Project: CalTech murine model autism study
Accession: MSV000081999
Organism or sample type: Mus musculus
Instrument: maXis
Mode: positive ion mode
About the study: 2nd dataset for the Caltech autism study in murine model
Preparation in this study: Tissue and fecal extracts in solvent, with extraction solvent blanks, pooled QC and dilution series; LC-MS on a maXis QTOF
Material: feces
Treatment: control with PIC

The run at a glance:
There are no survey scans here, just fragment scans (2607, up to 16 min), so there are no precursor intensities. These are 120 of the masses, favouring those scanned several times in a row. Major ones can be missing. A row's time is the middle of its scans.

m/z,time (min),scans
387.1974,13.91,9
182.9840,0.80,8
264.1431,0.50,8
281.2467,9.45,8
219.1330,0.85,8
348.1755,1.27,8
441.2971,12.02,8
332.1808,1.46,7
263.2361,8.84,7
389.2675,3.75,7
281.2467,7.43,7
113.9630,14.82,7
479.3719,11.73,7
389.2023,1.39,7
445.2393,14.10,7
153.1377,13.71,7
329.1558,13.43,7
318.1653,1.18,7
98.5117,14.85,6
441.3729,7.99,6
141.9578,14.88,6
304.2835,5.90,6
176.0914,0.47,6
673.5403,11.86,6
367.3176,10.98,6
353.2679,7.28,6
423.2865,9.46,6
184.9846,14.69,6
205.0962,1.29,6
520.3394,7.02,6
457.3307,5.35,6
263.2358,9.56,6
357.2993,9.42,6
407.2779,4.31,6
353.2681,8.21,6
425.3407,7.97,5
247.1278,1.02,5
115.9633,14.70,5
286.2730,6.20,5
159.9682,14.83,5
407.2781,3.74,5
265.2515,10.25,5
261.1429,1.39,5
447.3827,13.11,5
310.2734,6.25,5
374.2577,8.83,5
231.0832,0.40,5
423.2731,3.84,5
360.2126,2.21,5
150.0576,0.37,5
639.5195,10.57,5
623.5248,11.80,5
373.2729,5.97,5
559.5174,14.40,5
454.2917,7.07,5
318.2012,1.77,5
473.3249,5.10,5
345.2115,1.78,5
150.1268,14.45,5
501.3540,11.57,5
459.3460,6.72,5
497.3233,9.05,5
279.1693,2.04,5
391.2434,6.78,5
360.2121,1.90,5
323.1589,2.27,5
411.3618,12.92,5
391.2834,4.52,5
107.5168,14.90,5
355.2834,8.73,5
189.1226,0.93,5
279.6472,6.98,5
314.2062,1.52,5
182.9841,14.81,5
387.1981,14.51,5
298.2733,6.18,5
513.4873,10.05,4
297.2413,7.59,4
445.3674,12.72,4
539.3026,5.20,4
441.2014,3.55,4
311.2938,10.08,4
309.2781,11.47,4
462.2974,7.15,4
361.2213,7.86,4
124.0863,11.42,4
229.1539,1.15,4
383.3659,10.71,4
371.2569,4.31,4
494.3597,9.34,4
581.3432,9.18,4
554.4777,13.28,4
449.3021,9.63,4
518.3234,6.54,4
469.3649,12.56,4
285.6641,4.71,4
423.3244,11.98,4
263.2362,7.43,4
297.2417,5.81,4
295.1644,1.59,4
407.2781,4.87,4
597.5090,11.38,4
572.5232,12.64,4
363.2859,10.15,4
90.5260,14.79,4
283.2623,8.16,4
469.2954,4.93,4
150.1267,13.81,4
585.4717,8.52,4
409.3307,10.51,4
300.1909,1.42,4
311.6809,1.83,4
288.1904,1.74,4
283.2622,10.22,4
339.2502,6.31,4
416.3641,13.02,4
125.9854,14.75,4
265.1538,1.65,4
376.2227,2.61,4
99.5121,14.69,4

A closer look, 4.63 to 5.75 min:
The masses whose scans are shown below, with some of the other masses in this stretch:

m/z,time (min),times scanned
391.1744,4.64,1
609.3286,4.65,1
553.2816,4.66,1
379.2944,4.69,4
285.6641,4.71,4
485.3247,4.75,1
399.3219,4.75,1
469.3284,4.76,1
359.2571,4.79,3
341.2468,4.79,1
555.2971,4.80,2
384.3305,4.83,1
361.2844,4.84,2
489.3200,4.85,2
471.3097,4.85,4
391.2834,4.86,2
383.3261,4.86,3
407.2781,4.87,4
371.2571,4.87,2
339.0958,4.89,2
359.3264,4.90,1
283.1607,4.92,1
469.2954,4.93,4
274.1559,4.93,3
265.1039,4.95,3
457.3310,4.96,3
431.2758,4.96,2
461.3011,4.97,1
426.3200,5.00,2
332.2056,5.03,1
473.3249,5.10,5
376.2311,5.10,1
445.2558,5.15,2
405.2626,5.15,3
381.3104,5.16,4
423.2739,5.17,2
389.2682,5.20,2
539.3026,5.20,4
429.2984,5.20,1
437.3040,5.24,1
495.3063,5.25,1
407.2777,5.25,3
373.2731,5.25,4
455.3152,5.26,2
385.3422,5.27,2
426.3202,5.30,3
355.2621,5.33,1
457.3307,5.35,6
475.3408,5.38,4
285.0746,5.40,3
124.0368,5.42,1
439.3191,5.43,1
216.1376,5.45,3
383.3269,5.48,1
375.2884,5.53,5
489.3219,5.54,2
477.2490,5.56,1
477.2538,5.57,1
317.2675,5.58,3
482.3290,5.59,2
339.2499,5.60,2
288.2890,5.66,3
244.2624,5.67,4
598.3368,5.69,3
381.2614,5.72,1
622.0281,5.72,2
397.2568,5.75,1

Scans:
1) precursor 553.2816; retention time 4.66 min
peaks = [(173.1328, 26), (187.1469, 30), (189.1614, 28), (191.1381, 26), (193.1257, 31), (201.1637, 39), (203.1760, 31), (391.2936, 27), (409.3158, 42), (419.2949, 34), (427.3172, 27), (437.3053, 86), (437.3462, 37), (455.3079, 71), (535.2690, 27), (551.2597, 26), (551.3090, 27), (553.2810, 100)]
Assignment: Tentative composition C29H45O8S+.

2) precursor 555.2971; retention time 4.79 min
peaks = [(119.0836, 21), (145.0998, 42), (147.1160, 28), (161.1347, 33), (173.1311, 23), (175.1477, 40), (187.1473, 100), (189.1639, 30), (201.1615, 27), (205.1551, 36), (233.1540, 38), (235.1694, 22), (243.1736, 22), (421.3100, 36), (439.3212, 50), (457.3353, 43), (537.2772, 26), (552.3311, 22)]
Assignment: Ion formula C29H47O8S+; adduct and structure open.

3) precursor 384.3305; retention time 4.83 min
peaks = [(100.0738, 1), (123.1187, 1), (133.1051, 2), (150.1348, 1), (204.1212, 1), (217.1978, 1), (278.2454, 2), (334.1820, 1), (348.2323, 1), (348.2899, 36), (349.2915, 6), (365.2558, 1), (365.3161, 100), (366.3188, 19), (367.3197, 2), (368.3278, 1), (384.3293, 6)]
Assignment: Tentative composition C22H43N2O3+. What was isolated is the M+1 isotope of that ion. Estimated probability 0.53.

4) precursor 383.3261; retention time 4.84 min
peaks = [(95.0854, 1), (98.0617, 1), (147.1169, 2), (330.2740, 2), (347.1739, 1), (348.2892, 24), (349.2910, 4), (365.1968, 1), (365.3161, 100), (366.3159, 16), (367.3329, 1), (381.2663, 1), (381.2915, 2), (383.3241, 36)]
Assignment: Likely formula C22H42N2O3 ([M+H]+, ion C22H43N2O3+). Estimated probability 0.97.
Peak formulas, by exact mass: 383.3241 = precursor | 365.3161 = C22H41N2O2+ | 348.2892 = C22H38NO2+

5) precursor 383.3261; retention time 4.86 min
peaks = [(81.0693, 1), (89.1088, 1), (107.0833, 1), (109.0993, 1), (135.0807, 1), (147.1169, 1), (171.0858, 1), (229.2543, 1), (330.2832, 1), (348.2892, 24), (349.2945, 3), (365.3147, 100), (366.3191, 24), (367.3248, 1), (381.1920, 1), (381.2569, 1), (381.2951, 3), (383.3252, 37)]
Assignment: Likely formula C22H42N2O3 ([M+H]+, ion C22H43N2O3+). Estimated probability 0.97.
Peak formulas, by exact mass: 383.3252 = precursor | 365.3147 = C22H41N2O2+ | 348.2892 = C22H38NO2+

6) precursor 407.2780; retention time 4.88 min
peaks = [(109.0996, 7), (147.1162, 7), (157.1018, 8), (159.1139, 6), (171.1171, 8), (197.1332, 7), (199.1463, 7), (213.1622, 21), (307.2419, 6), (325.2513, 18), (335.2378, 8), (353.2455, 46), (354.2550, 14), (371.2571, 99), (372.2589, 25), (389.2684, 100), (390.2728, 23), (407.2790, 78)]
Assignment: Ion formula C24H39O5+; adduct and structure open. Estimated probability 1.00. Class: Steroids and steroid derivatives.
Peak formulas, by exact mass: 407.2790 = precursor | 389.2684 = C24H37O4+ | 371.2571 = C24H35O3+ | 354.2550 = C24H34O2+• | 353.2455 = C24H33O2+ | 325.2513 = C23H33O+ | 307.2419 = C23H31+ | 213.1622 = C16H21+ | 199.1463 = C15H19+ | 147.1162 = C11H15+

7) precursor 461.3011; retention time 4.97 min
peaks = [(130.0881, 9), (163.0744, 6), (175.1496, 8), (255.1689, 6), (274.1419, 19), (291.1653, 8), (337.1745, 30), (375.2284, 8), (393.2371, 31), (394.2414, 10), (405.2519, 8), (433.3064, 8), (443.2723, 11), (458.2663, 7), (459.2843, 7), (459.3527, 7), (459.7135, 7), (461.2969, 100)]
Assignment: Neutral losses: CO to 433.3064, C5H8 to 393.2371.

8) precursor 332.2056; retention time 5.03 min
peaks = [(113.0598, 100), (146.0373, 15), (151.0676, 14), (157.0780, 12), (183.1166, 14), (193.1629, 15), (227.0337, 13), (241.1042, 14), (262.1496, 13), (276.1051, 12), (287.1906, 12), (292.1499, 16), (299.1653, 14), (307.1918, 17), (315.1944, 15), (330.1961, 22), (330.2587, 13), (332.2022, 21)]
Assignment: Tentative composition C16H30NO6+. Some main peaks are unassigned, so the spectrum may be mixed.

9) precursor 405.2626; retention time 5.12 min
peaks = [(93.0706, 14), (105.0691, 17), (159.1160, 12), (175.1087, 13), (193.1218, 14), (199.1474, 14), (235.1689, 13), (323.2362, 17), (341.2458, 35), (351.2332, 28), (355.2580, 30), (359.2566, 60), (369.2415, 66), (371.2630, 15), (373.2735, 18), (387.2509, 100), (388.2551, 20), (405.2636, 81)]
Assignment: Ion formula C24H37O5+; adduct and structure open. Estimated probability 0.99. Class: Steroids and steroid derivatives.
Peak formulas, by exact mass: 405.2636 = precursor | 387.2509 = C24H35O4+ | 369.2415 = C24H33O3+ | 359.2566 = C23H35O3+ | 341.2458 = C23H33O2+ | 323.2362 = C23H31O+ | 235.1689 = C15H23O2+ | 199.1474 = C15H19+ | 193.1218 = C12H17O2+ | 159.1160 = C12H15+ | 105.0691 = C8H9+

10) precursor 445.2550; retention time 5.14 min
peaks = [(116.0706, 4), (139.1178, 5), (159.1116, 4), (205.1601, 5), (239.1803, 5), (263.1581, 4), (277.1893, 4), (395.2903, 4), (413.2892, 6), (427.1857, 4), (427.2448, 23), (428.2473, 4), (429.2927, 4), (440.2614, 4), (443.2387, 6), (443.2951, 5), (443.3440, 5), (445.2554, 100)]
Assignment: Tentative composition C24H38NaO6+.

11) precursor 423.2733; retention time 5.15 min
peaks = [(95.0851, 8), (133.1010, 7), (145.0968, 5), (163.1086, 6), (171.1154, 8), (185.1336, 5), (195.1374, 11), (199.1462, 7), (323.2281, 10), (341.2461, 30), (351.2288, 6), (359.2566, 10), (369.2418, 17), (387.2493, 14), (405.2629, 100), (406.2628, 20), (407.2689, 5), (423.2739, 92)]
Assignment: Likely formula C24H38O6 ([M+H]+, ion C24H39O6+). Estimated probability 0.87.
Peak formulas, by exact mass: 423.2739 = precursor | 405.2629 = C24H37O5+ | 387.2493 = C24H35O4+ | 369.2418 = C24H33O3+ | 359.2566 = C23H35O3+ | 351.2288 = C24H31O2+ | 341.2461 = C23H33O2+ | 199.1462 = C15H19+ | 195.1374 = C12H19O2+ | 171.1154 = C13H15+ | 133.1010 = C10H13+ | 95.0851 = C7H11+

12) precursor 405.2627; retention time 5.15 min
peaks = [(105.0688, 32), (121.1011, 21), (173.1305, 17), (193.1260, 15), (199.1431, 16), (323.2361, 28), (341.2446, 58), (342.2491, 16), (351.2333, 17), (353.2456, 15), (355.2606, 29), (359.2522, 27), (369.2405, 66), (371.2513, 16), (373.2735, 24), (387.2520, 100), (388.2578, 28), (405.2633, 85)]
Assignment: Appears at about the same time as scan 11, and together they fit one molecule, C24H38O6, as [M+H]+ there and [M+H-H2O]+ here. So this ion is probably C24H37O5+.
Peak formulas, by exact mass: 405.2633 = precursor | 387.2520 = C24H35O4+ | 369.2405 = C24H33O3+ | 341.2446 = C23H33O2+ | 323.2361 = C23H31O+ | 121.1011 = C9H13+ | 105.0688 = C8H9+

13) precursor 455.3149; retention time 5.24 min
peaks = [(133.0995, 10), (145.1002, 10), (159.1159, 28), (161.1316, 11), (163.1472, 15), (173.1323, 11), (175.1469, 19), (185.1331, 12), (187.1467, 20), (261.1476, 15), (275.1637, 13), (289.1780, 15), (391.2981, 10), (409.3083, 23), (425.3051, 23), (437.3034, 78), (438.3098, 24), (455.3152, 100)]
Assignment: Ion formula C29H43O4+; adduct and structure open. Estimated probability 1.00.
Peak formulas, by exact mass: 455.3152 = precursor | 438.3098 = C29H42O3+• | 437.3034 = C29H41O3+ | 409.3083 = C28H41O2+ | 391.2981 = C28H39O+ | 289.1780 = C18H25O3+ | 275.1637 = C17H23O3+ | 261.1476 = C16H21O3+ | 187.1467 = C14H19+ | 175.1469 = C13H19+ | 173.1323 = C13H17+ | 163.1472 = C12H19+ | 161.1316 = C12H17+ | 159.1159 = C12H15+ | 145.1002 = C11H13+ | 133.0995 = C10H13+

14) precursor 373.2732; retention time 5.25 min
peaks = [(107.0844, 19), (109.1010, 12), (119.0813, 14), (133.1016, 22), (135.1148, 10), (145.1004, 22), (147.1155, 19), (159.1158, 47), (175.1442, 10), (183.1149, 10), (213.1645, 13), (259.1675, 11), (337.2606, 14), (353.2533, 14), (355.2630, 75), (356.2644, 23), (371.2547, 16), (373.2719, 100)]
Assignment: Ion formula C24H37O3+; adduct and structure open. Estimated probability 1.00. Class: Steroids and steroid derivatives.
Peak formulas, by exact mass: 373.2719 = precursor | 355.2630 = C24H35O2+ | 259.1675 = C17H23O2+ | 159.1158 = C12H15+ | 147.1155 = C11H15+ | 145.1004 = C11H13+ | 109.1010 = C8H13+ | 107.0844 = C8H11+

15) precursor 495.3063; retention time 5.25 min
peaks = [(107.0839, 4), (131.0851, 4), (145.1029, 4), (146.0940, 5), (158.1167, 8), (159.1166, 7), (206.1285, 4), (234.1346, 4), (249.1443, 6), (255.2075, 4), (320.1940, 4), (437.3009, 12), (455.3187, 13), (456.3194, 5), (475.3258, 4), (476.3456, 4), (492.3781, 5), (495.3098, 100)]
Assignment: Fragments with one fitting formula: 159.1166 C12H15+, 158.1167 C8H16NO2+, 131.0851 C10H11+.

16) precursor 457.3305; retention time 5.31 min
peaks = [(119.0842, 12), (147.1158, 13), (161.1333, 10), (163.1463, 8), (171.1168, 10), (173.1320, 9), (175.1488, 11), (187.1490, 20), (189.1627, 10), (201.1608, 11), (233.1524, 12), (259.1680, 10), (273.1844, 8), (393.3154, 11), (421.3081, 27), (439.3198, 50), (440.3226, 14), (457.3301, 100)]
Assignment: Ion formula C29H45O4+; adduct and structure open. Estimated probability 0.99.
Peak formulas, by exact mass: 457.3301 = precursor | 439.3198 = C29H43O3+ | 421.3081 = C29H41O2+ | 273.1844 = C18H25O2+ | 259.1680 = C17H23O2+ | 233.1524 = C15H21O2+ | 189.1627 = C14H21+ | 173.1320 = C13H17+ | 171.1168 = C13H15+ | 147.1158 = C11H15+ | 119.0842 = C9H11+

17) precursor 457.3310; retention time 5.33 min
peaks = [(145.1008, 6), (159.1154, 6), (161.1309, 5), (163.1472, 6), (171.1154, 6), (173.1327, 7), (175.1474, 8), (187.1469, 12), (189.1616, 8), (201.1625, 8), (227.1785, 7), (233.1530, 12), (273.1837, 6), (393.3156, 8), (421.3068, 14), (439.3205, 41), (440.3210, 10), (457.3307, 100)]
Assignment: Ion formula C29H45O4+; adduct and structure open. Estimated probability 1.00.
Peak formulas, by exact mass: 457.3307 = precursor | 439.3205 = C29H43O3+ | 421.3068 = C29H41O2+ | 273.1837 = C18H25O2+ | 233.1530 = C15H21O2+ | 227.1785 = C17H23+ | 201.1625 = C15H21+ | 187.1469 = C14H19+ | 175.1474 = C13H19+ | 171.1154 = C13H15+ | 163.1472 = C12H19+ | 161.1309 = C12H17+ | 159.1154 = C12H15+ | 145.1008 = C11H13+

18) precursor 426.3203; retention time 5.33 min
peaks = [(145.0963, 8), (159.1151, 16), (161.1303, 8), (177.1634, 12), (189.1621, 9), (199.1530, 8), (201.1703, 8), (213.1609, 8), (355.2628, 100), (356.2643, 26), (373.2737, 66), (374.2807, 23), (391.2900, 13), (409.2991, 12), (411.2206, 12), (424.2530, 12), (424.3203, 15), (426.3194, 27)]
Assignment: [M+NH4]+ of C24H40O5; probably cholic acid, CC(CCC(=O)O)C1CCC2C3C(O)CC4CC(O)CCC4(C)C3CC(O)C12C or a near isomer. Estimated probability 0.85. Class: Steroids and steroid derivatives.
Peak formulas, by exact mass: 426.3194 = precursor | 374.2807 = C24H38O3+• | 373.2737 = C24H37O3+ | 355.2628 = C24H35O2+ | 189.1621 = C14H21+ | 177.1634 = C13H21+ | 159.1151 = C12H15+

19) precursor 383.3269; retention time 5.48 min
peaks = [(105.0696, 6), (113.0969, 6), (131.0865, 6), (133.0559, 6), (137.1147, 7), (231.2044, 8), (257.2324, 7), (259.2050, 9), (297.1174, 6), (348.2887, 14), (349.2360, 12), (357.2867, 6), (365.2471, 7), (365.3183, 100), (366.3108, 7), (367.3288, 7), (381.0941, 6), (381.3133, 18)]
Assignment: Neutral losses: H2O + NH3 to 348.2887. Fragments with one fitting formula: 105.0696 C8H9+.

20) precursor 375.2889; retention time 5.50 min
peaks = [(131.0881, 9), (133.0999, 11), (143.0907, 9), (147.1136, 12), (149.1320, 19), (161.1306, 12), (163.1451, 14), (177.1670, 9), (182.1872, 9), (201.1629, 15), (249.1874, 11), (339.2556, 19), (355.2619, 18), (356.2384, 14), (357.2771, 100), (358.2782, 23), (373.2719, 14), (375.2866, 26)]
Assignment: Ion formula C24H39O3+; adduct and structure open. Estimated probability 0.99. Class: Steroids and steroid derivatives.
Peak formulas, by exact mass: 375.2866 = precursor | 357.2771 = C24H37O2+ | 201.1629 = C15H21+ | 149.1320 = C11H17+ | 133.0999 = C10H13+

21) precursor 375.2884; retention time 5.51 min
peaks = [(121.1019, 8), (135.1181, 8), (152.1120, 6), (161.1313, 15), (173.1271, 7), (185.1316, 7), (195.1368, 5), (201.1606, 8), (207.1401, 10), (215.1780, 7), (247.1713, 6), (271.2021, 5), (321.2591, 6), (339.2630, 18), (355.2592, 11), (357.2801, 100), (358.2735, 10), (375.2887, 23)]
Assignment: Ion formula C24H39O3+; adduct and structure open.

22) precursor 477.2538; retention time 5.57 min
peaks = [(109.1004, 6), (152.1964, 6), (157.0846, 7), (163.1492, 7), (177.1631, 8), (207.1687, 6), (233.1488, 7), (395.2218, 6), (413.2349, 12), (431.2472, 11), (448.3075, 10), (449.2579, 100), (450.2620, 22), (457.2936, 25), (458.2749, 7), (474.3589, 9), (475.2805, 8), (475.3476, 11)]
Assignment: Neutral losses: CO to 449.2579, CH2O2 to 431.2472. Fragments with one fitting formula: 109.1004 C8H13+.

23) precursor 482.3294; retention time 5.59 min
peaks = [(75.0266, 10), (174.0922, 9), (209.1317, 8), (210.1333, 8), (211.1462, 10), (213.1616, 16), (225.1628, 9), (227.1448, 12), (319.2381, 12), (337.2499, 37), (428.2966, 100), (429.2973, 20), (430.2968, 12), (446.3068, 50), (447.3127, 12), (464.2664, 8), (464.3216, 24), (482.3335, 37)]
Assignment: Tentatively CSCCNC(=O)CCC(C)C1CCC2C3C(O)CC4CC(O)CCC4(C)C3CC(O)C12C or a related isomer (C27H47NO4S, [M+H]+). Estimated probability 0.52. Class: Steroids and steroid derivatives.
Peak formulas, by exact mass: 446.3068 = C27H44NO2S+ | 430.2968 = C23H44NO4S+ | 428.2966 = C27H42NOS+ | 337.2499 = C24H33O+ | 227.1448 = C13H23OS+ | 225.1628 = C17H21+ | 211.1462 = C16H19+ | 209.1317 = C16H17+ | 75.0266 = C3H7S+
Candidates for C27H47NO4S [M+H]+, with the chance of each: CSCCNC(=O)CCC(C)C1CCC2C3C(O)CC4CC(O)CCC4(C)C3CC(O)C12C: 41% | CSCCNC(=O)CCC(C)C1CCC2C3C(O)C(O)C4CC(O)CCC4(C)C3CCC12C: 12% | other: 47%

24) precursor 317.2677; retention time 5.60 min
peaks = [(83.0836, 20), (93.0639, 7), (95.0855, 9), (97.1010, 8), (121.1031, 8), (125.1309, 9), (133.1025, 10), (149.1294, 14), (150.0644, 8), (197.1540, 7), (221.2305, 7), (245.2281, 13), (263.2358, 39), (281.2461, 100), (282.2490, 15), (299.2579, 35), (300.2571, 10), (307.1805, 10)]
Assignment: Likely formula C18H36O4 ([M+H]+, ion C18H37O4+). Estimated probability 0.87.
Peak formulas, by exact mass: 299.2579 = C18H35O3+ | 281.2461 = C18H33O2+ | 263.2358 = C18H31O+ | 125.1309 = C9H17+ | 97.1010 = C7H13+ | 95.0855 = C7H11+
Candidates for C18H36O4 [M+H]+, with the chance of each: 9,10-Dihydroxystearic acid, CCCCCCCCC(O)C(O)CCCCCCCC(=O)O: 26% | 10,18-dihydroxyoctadecanoic acid, O=C(O)CCCCCCCCC(O)CCCCCCCCO: 8% | 12,18-dihydroxyoctadecanoate, O=C(O)CCCCCCCCCCC(O)CCCCCCO: 6% | 4,14-dihydroxy-octadecanoic acid, CCCCC(O)CCCCCCCCCC(O)CCC(=O)O: 4% | 15,16-Dihydroxyoctadecanoic acid, CCC(O)C(O)CCCCCCCCCCCCCC(=O)O: 4% | other: 52%

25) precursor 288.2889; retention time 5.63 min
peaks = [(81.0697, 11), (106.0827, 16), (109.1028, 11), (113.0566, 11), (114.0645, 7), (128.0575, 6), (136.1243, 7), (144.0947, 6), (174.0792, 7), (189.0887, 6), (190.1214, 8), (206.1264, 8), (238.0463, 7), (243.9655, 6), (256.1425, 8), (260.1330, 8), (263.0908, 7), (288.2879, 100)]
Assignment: Tentative composition C17H38NO2+.

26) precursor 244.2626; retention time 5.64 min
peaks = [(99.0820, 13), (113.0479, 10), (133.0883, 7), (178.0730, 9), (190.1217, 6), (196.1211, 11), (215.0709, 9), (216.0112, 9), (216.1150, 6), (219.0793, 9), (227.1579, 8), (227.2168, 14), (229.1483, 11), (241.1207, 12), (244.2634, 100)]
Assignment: Tentative composition C15H34NO+. A better scan would help confirm this.

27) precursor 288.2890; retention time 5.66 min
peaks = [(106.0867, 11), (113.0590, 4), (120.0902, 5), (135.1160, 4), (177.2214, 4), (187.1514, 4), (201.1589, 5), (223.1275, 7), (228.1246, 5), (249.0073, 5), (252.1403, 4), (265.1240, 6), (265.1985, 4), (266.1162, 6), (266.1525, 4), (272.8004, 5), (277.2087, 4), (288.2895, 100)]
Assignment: Tentative composition C17H38NO2+.

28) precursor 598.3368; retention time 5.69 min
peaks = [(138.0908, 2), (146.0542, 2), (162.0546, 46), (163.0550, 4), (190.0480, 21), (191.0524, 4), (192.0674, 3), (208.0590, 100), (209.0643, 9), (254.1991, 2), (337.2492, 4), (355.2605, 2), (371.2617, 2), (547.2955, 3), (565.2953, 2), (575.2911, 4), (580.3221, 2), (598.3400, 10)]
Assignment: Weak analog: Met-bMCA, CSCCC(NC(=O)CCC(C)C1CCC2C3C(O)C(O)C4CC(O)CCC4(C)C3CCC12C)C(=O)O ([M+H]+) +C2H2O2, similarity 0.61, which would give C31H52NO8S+.

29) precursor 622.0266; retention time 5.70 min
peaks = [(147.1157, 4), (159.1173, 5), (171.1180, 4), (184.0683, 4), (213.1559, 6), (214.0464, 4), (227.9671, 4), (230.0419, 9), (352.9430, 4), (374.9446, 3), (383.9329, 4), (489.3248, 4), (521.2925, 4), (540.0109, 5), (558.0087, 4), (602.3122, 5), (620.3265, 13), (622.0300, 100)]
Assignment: Neutral losses: CH2O2 + H2O to 558.0087. Fragments with one fitting formula: 147.1157 C11H15+.

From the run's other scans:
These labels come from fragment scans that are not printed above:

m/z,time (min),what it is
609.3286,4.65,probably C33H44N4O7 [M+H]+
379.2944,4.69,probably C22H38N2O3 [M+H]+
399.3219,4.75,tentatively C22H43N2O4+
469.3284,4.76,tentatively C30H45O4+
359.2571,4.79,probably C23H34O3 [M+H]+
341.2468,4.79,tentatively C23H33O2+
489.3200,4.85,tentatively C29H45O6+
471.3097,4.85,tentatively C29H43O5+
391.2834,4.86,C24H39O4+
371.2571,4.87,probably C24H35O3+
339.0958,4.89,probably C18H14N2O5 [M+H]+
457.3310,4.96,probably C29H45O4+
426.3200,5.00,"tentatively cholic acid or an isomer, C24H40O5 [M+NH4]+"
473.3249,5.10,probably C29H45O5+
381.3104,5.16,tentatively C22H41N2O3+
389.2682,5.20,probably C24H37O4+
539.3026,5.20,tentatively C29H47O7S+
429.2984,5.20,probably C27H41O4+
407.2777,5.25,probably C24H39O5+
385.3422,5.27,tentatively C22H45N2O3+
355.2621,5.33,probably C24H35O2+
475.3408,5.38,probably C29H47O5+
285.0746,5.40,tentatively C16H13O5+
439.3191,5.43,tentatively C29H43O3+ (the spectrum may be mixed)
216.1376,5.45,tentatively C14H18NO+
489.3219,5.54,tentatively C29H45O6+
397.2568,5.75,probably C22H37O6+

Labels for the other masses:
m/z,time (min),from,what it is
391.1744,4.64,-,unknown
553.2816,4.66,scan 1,tentatively C29H45O8S+
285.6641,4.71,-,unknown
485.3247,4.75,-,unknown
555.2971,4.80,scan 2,probably C29H47O8S+
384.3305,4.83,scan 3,perhaps an isotope peak of C22H43N2O3+
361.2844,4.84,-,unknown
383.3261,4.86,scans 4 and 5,probably C22H42N2O3 [M+H]+
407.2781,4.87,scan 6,C24H39O5+
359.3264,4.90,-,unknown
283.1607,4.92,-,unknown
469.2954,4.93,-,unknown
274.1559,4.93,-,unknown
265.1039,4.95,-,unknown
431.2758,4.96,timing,probably [M+Na]+ of the molecule that gives 426.3200 (tentatively cholic acid or an isomer)
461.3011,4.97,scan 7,unknown
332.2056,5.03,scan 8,tentatively C16H30NO6+ (the spectrum may be mixed)
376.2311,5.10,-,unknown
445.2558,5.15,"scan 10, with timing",probably [M+Na]+ of the molecule that gives 423.2739 (C24H38O6)
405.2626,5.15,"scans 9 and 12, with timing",probably [M+H-H2O]+ of the molecule that gives 423.2739 (C24H38O6)
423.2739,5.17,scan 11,probably C24H38O6 [M+H]+
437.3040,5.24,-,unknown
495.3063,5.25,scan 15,unknown
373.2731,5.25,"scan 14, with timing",probably [M+H-2H2O]+ of the molecule that gives 426.3202 (likely cholic acid or an isomer)
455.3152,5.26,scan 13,C29H43O4+
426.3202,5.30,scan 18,"likely cholic acid or an isomer, C24H40O5 [M+NH4]+"
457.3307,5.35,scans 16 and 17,C29H45O4+
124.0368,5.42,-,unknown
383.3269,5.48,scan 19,unknown
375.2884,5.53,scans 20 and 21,C24H39O3+
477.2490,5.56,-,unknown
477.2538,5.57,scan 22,unknown
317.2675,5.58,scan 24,probably C18H36O4 [M+H]+
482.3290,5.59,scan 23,"tentatively CSCCNC(=O)CCC(C)C1CCC2C3C(O)CC4CC(O)CCC4(C)C3CC(O)C12C or an isomer, C27H47NO4S [M+H]+"
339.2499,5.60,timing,probably [M+Na]+ of the molecule that gives 317.2675 (C18H36O4)
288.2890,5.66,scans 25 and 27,tentatively C17H38NO2+
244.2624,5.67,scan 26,tentatively C15H34NO+
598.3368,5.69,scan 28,unknown
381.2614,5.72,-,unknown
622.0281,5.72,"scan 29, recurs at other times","unknown (perhaps background, or a peak's tail)"

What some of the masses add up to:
- At 5.00 min, 2 masses probably come from one molecule, tentatively cholic acid or an isomer (C24H40O5): 426.3200 [M+NH4]+ and 431.2758 [M+Na]+.
- At 5.17 min, 3 masses probably come from one molecule, C24H38O6: 423.2739 [M+H]+, 445.2558 [M+Na]+ and 405.2626 [M+H-H2O]+.
- At 5.30 min, 2 masses probably come from one molecule, likely cholic acid or an isomer (C24H40O5): 426.3202 [M+NH4]+ and 373.2731 [M+H-2H2O]+.
- At 5.58 min, 2 masses probably come from one molecule, C18H36O4: 317.2675 [M+H]+ and 339.2499 [M+Na]+.